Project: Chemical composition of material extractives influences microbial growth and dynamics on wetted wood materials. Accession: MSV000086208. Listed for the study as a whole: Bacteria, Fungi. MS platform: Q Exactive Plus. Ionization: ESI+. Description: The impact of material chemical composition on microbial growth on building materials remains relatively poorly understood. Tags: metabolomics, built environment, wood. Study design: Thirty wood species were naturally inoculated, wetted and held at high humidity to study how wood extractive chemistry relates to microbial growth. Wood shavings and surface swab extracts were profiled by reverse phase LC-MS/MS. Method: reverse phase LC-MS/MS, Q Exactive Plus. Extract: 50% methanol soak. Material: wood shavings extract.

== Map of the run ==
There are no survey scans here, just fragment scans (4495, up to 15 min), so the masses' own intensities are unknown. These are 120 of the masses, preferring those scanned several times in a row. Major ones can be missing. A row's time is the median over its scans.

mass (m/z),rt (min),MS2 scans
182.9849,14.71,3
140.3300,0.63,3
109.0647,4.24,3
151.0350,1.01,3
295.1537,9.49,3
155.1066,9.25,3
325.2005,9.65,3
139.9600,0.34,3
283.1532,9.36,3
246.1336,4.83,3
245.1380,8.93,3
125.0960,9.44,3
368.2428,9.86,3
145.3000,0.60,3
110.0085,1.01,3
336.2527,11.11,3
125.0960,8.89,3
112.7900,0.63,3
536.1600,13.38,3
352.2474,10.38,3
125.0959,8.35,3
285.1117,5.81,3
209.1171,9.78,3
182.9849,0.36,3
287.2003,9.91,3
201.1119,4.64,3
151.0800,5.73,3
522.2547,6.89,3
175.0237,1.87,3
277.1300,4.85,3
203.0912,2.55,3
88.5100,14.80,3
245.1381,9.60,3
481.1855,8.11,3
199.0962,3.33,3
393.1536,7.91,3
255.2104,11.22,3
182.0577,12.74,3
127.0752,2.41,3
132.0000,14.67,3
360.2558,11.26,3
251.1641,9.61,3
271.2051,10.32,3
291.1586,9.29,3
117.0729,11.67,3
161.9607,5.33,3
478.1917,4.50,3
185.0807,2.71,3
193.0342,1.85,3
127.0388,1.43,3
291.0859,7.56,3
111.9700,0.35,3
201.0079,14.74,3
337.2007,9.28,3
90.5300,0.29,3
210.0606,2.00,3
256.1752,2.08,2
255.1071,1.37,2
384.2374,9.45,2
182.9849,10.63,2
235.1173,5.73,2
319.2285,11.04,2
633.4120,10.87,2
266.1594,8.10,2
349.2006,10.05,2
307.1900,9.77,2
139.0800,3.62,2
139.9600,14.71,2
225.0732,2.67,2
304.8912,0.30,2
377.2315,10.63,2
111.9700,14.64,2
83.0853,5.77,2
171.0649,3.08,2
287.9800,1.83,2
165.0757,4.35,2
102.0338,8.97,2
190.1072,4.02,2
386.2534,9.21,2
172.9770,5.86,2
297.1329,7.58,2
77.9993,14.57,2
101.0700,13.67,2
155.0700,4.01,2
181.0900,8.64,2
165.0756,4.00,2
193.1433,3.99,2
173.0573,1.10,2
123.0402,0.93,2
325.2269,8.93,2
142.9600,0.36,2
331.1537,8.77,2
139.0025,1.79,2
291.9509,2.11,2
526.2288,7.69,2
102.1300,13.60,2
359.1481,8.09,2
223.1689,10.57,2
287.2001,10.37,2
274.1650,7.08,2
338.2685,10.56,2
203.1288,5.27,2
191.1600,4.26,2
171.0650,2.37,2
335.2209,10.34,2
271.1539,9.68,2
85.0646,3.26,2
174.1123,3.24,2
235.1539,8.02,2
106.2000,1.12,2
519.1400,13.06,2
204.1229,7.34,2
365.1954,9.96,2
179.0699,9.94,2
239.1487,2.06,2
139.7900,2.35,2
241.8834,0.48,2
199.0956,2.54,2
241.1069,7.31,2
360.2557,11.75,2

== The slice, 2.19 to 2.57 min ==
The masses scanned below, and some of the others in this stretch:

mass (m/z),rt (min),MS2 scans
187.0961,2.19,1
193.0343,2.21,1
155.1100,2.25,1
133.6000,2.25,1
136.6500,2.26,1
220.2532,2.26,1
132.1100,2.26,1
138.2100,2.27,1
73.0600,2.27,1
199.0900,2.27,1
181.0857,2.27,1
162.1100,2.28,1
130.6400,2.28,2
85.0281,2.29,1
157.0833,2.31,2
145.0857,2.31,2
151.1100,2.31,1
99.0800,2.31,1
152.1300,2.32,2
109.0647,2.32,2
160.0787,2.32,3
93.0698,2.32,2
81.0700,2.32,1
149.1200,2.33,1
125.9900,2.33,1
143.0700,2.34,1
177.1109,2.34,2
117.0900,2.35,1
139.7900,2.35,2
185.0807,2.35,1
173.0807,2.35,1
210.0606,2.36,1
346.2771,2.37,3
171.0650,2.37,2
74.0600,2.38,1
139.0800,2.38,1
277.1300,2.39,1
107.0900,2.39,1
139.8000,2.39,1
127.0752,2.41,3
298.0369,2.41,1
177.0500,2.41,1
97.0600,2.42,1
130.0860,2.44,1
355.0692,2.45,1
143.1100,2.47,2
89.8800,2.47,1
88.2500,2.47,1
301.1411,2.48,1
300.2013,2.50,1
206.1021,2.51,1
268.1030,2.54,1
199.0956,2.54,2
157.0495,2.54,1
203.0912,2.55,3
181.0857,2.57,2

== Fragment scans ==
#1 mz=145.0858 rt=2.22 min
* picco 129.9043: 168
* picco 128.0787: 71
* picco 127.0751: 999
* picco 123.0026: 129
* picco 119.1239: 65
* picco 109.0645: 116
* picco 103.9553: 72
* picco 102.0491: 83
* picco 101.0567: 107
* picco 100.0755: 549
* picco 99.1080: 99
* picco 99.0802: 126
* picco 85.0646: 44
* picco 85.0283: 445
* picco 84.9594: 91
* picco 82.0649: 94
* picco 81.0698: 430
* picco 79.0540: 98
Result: C7H13O3+; most likely C7H12O3 as [M+H]+. No structure assigned.
Fragment ions: 79.0540 C6H7+; 81.0698 C6H9+ loss of CH2O2 + H2O; 85.0283 C4H5O2+ loss of C3H8O; 85.0646 C5H9O+ loss of C2H4O2; 99.0802 C6H11O+ loss of CH2O2; 109.0645 C7H9O+ loss of 2 H2O; 127.0751 C7H11O2+ loss of H2O

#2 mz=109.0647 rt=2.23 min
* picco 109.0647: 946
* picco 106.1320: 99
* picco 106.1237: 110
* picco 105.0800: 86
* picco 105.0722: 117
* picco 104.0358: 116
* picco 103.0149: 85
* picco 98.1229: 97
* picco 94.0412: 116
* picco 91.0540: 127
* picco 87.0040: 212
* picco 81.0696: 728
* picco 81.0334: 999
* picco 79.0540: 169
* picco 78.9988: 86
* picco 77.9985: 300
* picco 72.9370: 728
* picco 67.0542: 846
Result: Elutes with scan 1, and the two masses fit one molecule, C7H12O3, as [M+H]+ there and [M+H-2H2O]+ here. That would make the ion C7H9O+.
Fragment ions: 67.0542 C5H7+ loss of C2H2O; 79.0540 C6H7+ loss of CH2O; 81.0334 C5H5O+ loss of C2H4; 81.0696 C6H9+ loss of CO; 91.0540 C7H7+ loss of H2O; 94.0412 C6H6O+•; 109.0647 C7H9O+ (precursor)

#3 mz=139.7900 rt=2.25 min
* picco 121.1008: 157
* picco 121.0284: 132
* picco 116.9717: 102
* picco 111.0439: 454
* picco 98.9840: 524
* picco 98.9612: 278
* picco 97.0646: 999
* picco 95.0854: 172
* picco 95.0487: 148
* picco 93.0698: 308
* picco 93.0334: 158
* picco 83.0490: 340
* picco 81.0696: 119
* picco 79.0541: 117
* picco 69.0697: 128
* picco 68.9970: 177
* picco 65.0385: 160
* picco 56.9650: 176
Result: No formula scored well. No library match.

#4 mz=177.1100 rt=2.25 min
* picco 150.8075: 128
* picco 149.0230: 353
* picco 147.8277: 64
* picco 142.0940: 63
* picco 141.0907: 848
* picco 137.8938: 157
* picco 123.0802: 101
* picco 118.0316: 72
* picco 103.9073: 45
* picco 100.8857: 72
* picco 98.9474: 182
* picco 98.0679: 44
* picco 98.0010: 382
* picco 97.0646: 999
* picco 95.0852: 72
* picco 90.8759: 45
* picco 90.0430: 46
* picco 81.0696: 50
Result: No formula scored well. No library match.

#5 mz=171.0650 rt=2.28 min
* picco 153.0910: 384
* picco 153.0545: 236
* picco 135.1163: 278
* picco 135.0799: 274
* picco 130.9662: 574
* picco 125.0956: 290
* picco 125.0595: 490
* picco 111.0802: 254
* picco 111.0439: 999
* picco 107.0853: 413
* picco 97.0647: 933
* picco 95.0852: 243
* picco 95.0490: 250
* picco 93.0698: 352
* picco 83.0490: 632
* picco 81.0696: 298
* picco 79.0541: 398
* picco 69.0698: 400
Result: C8H11O4+; most likely C8H10O4 as [M+H]+. No structure assigned.
Fragment ions: 69.0698 C5H9+; 79.0541 C6H7+ loss of C2H4O4; 81.0696 C6H9+ loss of C2H2O4; 83.0490 C5H7O+ loss of C3H4O3; 93.0698 C7H9+ loss of CH2O4; 95.0490 C6H7O+ loss of C2H4O3; 97.0647 C6H9O+ loss of C2H2O3; 111.0439 C6H7O2+ loss of C2H4O2; 125.0595 C7H9O2+ loss of CH2O2; 153.0545 C8H9O3+ loss of H2O

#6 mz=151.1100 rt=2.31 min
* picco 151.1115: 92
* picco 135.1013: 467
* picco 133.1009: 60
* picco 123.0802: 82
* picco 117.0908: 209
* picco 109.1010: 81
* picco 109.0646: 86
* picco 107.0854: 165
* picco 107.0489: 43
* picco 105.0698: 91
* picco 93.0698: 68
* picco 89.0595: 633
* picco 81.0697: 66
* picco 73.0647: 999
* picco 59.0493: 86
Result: Composition C10H15O+; not identified further. Much of the strong signal is not assigned to this ion.

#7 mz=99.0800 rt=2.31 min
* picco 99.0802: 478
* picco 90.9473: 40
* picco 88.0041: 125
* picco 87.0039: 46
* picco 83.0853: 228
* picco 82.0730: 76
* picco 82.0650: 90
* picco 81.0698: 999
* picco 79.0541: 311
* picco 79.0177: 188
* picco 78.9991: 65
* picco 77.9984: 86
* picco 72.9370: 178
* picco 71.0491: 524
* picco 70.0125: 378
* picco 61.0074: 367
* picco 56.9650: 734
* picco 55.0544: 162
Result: C6H11O+; most likely C6H10O as [M+H]+. No structure assigned.

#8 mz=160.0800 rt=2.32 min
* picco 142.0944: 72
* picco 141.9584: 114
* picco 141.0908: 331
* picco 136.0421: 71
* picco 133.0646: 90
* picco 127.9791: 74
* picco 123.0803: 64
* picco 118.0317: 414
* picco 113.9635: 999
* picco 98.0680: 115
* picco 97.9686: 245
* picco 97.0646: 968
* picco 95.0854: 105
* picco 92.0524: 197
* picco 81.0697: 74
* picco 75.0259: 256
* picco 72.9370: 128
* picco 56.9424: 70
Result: By mass alone: 97.0646 C6H9O+, 95.0854 C7H11+, 81.0697 C6H9+. No formula scored well. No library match.

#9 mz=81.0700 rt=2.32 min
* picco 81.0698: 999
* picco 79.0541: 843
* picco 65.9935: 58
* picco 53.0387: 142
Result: Elutes with scan 7, and together they fit one molecule, C6H10O, as [M+H]+ there and [M+H-H2O]+ here. So this ion is probably C6H9+.

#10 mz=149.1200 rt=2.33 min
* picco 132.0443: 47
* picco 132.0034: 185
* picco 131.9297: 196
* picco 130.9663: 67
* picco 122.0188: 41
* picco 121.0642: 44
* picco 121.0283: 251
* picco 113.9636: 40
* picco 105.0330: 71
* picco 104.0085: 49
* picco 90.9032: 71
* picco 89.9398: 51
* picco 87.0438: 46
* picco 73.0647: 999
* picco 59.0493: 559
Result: No formula scored well. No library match.

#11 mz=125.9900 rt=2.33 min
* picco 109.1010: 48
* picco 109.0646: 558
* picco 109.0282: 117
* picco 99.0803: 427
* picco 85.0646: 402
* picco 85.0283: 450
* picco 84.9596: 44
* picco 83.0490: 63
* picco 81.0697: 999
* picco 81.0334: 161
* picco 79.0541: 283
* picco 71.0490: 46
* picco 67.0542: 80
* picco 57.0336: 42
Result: No formula scored well. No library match.

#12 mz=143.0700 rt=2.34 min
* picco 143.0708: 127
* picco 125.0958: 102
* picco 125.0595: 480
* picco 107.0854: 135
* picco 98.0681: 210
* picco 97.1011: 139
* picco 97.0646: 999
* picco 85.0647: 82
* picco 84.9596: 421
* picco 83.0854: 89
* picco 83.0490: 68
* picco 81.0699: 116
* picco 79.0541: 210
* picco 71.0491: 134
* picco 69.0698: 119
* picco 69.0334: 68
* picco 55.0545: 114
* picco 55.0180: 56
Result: C7H11O3+; most likely C7H10O3 as [M+H]+. No structure assigned.
Fragment ions: 55.0180 C3H3O+ loss of C4H8O2; 55.0545 C4H7+ loss of C3H4O3; 69.0334 C4H5O+ loss of C3H6O2; 69.0698 C5H9+ loss of C2H2O3; 71.0491 C4H7O+ loss of C3H4O2; 79.0541 C6H7+ loss of CH2O2 + H2O; 81.0699 C6H9+ loss of CH2O3; 83.0490 C5H7O+ loss of C2H4O2; 85.0647 C5H9O+ loss of C2H2O2; 97.0646 C6H9O+ loss of CH2O2; 125.0595 C7H9O2+ loss of H2O; 143.0708 C7H11O3+ (precursor)

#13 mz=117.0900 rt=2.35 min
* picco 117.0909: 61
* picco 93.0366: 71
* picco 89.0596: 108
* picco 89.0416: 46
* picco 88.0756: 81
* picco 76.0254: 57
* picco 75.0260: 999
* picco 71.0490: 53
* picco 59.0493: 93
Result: Losses from the precursor: C2H4 to 89.0596. By mass alone: 89.0596 C4H9O2+, 88.0756 C4H10NO+, 71.0490 C4H7O+, 59.0493 C3H7O+. No formula scored well. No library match.

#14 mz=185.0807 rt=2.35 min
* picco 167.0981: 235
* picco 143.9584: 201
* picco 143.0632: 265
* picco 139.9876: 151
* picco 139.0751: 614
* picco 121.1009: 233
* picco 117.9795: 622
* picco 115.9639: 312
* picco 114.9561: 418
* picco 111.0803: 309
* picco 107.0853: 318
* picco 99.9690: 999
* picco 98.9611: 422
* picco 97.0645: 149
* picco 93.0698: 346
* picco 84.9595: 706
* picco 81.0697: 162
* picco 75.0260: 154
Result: Composition C9H13O4+; not identified further. Another ion of the same compound would help confirm this. Much of the strong signal is not assigned to this ion.

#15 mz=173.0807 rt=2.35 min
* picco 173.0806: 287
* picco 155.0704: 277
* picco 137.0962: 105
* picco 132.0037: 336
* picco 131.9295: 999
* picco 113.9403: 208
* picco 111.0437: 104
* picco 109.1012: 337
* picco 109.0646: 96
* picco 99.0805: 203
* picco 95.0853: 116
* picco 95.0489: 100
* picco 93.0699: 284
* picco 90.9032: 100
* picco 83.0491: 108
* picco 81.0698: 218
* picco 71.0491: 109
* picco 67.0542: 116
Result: Ion formula probably C8H13O4+. May be an in-source fragment.

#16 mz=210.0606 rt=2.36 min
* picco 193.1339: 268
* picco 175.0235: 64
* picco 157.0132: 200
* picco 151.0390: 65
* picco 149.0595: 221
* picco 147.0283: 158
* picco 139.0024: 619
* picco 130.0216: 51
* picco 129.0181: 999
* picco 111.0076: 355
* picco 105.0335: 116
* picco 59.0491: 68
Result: [M+NH4]+ of C6H8O7, probably Citric acid, O=C(O)CC(O)(CC(=O)O)C(=O)O. Class: Carboxylic acids and derivatives.
Fragment ions: 59.0491 C3H7O+; 111.0076 C5H3O3+; 129.0181 C5H5O4+; 147.0283 C5H7O5+ loss of CH5NO2; 157.0132 C6H5O5+ loss of 2 H2O + NH3; 175.0235 C6H7O6+ loss of H2O + NH3
Possible structures for C6H8O7 [M+NH4]+ (probability): Citric acid, O=C(O)CC(O)(CC(=O)O)C(=O)O (0.80); not listed (0.20)

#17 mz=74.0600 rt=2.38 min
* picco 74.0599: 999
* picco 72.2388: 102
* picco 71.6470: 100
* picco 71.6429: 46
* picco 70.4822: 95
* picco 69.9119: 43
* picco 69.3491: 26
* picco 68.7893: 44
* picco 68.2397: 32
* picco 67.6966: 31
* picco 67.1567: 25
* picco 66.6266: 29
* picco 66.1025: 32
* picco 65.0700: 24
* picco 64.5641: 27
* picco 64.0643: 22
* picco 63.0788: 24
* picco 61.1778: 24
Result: Ion formula probably C3H8NO+.

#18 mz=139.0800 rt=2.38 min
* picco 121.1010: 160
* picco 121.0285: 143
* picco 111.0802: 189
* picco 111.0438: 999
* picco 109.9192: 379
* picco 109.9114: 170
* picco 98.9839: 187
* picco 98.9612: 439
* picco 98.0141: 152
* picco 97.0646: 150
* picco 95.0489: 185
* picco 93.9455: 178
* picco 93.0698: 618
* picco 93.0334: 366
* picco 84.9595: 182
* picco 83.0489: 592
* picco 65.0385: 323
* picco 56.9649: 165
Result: No formula scored well. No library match.

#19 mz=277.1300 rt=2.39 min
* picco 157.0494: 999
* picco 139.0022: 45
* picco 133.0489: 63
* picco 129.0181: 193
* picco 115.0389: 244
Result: By mass alone: 157.0494 C7H9O4+, 129.0181 C5H5O4+, 115.0389 C5H7O3+. No formula scored well. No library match.

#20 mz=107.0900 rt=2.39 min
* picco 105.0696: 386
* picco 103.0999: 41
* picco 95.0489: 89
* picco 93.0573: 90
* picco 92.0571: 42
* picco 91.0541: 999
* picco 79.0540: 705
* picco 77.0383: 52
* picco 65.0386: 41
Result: No formula scored well. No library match.

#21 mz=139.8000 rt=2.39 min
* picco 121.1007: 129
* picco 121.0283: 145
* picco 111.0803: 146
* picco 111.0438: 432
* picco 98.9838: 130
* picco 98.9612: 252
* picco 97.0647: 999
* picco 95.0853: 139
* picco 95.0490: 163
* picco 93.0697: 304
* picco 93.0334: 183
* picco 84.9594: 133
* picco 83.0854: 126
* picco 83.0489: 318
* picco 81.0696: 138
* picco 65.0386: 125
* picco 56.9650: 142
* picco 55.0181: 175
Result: No formula scored well. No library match.

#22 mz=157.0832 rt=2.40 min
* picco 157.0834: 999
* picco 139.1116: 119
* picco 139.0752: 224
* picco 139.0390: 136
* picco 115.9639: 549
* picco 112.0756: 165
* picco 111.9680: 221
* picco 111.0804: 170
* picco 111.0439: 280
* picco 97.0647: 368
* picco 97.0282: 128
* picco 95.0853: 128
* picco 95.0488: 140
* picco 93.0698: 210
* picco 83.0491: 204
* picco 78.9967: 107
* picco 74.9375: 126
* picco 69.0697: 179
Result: Ion formula probably C6H14NaO3+. This scan alone may not settle the call.

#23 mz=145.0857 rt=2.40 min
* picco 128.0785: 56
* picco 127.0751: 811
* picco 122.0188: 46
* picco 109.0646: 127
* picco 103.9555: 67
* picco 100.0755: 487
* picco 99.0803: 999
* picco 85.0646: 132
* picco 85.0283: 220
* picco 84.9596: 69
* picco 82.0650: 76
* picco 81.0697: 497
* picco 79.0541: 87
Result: C7H13O3+; most likely C7H12O3 as [M+H]+. No structure assigned.
Fragment ions: 79.0541 C6H7+; 81.0697 C6H9+ loss of CH2O2 + H2O; 85.0283 C4H5O2+ loss of C3H8O; 85.0646 C5H9O+ loss of C2H4O2; 99.0803 C6H11O+ loss of CH2O2; 109.0646 C7H9O+ loss of 2 H2O; 127.0751 C7H11O2+ loss of H2O

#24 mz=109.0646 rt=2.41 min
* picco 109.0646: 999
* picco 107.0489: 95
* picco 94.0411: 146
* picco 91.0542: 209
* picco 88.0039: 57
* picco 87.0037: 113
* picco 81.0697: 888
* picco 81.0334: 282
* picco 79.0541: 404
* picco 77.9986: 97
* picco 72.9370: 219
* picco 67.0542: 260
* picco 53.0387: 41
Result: Comes out with scan 1, and together they fit one molecule, C7H12O3, as [M+H]+ there and [M+H-2H2O]+ here. The ion is then C7H9O+.
Fragment ions: 53.0387 C4H5+ loss of C3H4O; 67.0542 C5H7+ loss of C2H2O; 79.0541 C6H7+ loss of CH2O; 81.0334 C5H5O+ loss of C2H4; 81.0697 C6H9+ loss of CO; 91.0542 C7H7+ loss of H2O; 94.0411 C6H6O+•; 109.0646 C7H9O+ (precursor)

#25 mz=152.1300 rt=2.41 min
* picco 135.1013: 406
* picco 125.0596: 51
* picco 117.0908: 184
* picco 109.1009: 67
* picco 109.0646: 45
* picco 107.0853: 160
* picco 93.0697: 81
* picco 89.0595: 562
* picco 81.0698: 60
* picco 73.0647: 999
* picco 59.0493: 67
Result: By mass alone: 109.1009 C8H13+, 107.0853 C8H11+, 93.0697 C7H9+, 81.0698 C6H9+. No formula scored well. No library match.

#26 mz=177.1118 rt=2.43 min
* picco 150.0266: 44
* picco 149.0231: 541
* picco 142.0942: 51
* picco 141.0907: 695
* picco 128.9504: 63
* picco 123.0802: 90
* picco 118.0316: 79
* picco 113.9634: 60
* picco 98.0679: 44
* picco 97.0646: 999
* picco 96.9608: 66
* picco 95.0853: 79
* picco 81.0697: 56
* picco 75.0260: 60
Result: C8H17O4+; most likely C8H16O4 as [M+H]+. No structure assigned.
Fragment ions: 81.0697 C6H9+; 95.0853 C7H11+; 97.0646 C6H9O+; 123.0802 C8H11O+ loss of 3 H2O; 141.0907 C8H13O2+ loss of 2 H2O
Possible structures for C8H16O4 [M+H]+ (probability): 2,3,5,6-tetramethyl-1,4-dioxane-2,5-diol, CC1OC(C)(O)C(C)OC1(C)O (0.16); 2-(hydroxymethyl)-2,4,5-trimethyloxolane-3,4-diol, CC1OC(C)(CO)C(O)C1(C)O (0.04); not listed (0.80)

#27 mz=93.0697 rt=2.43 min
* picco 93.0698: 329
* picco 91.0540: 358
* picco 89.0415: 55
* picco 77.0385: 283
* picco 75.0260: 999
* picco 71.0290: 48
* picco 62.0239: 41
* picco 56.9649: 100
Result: Composition C7H9+; not identified further. Much of the strong signal is not assigned to this ion.

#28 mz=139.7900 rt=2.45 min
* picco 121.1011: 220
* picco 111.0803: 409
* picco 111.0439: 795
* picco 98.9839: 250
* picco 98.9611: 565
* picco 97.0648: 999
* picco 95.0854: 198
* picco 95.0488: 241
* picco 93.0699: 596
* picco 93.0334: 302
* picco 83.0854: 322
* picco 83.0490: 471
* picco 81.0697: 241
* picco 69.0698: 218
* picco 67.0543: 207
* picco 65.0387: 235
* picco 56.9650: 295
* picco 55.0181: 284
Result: No formula scored well. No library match.

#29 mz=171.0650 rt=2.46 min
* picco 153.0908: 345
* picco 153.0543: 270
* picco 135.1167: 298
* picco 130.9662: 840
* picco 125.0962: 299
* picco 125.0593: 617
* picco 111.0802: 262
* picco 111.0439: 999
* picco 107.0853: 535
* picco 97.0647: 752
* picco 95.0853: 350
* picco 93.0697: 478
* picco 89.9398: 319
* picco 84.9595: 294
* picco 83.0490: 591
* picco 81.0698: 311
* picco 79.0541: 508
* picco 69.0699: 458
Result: C8H11O4+; most likely C8H10O4 as [M+H]+. No structure assigned.
Fragment ions: 69.0699 C5H9+; 79.0541 C6H7+ loss of C2H4O4; 81.0698 C6H9+ loss of C2H2O4; 83.0490 C5H7O+ loss of C3H4O3; 93.0697 C7H9+ loss of CH2O4; 97.0647 C6H9O+ loss of C2H2O3; 111.0439 C6H7O2+ loss of C2H4O2; 125.0593 C7H9O2+ loss of CH2O2; 153.0543 C8H9O3+ loss of H2O

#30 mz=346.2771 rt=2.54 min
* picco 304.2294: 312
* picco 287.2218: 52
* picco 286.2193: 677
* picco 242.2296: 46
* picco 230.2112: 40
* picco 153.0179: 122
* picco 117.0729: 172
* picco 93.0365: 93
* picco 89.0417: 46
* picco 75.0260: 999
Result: Losses from the precursor: C3H6 to 304.2294. Tentative formulas, best first: C19H40NO2S+, score 0.19. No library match.

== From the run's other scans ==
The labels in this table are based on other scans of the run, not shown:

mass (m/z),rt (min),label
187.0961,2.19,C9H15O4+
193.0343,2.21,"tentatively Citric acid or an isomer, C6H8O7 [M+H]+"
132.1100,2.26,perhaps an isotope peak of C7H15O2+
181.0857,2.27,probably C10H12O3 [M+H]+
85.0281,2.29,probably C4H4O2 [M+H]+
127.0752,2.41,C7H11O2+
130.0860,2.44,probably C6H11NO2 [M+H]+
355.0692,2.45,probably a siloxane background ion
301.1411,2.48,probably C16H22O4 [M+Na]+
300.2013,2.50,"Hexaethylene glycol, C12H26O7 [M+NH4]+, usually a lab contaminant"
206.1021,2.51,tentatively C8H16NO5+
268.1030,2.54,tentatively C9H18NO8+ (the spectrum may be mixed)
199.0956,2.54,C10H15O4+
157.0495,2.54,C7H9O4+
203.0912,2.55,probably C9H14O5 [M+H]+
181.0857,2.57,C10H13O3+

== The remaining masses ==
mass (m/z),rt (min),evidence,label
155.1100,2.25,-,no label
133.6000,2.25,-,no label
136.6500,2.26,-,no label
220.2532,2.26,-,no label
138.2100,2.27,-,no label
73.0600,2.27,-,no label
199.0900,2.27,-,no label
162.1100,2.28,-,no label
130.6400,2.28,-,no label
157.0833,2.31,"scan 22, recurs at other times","tentatively C6H14NaO3+ (perhaps background, or a peak's tail)"
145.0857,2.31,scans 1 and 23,probably C7H12O3 [M+H]+
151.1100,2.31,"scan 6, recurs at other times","probably C10H15O+ (the spectrum may be mixed) (perhaps background, or a peak's tail)"
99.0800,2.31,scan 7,probably C6H10O [M+H]+
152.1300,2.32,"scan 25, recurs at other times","no label (perhaps background, or a peak's tail)"
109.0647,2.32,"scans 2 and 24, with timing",probably [M+H-2H2O]+ of the molecule that gives 145.0857 (C7H12O3)
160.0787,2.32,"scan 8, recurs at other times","no label (perhaps background, or a peak's tail)"
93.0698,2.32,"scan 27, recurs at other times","probably C7H9+ (the spectrum may be mixed) (perhaps background, or a peak's tail)"
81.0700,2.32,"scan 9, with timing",probably [M+H-H2O]+ of the molecule that gives 99.0800 (C6H10O)
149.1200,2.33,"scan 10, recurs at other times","no label (perhaps background, or a peak's tail)"
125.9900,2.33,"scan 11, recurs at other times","no label (perhaps background, or a peak's tail)"
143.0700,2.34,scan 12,probably C7H10O3 [M+H]+
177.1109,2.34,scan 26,probably C8H16O4 [M+H]+
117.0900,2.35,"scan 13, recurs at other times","no label (perhaps background, or a peak's tail)"
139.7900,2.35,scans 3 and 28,no label
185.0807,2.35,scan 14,probably C9H13O4+ (the spectrum may be mixed)
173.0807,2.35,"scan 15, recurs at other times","tentatively C8H13O4+ (perhaps background, or a peak's tail)"
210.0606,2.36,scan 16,"likely Citric acid, C6H8O7 [M+NH4]+"
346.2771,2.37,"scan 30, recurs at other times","no label (perhaps background, or a peak's tail)"
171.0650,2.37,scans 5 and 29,probably C8H10O4 [M+H]+
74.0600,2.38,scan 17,tentatively C3H8NO+
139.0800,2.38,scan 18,no label
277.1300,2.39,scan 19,no label
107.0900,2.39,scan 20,no label
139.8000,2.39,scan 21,no label
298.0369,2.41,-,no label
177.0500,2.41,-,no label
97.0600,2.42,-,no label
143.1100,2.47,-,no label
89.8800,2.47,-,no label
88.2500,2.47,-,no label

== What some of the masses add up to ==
- At 2.31 min, 2 masses probably come from one molecule, C7H12O3: 145.0857 [M+H]+ and 109.0647 [M+H-2H2O]+.
- At 2.31 min, 2 masses probably come from one molecule, C6H10O: 99.0800 [M+H]+ and 81.0700 [M+H-H2O]+.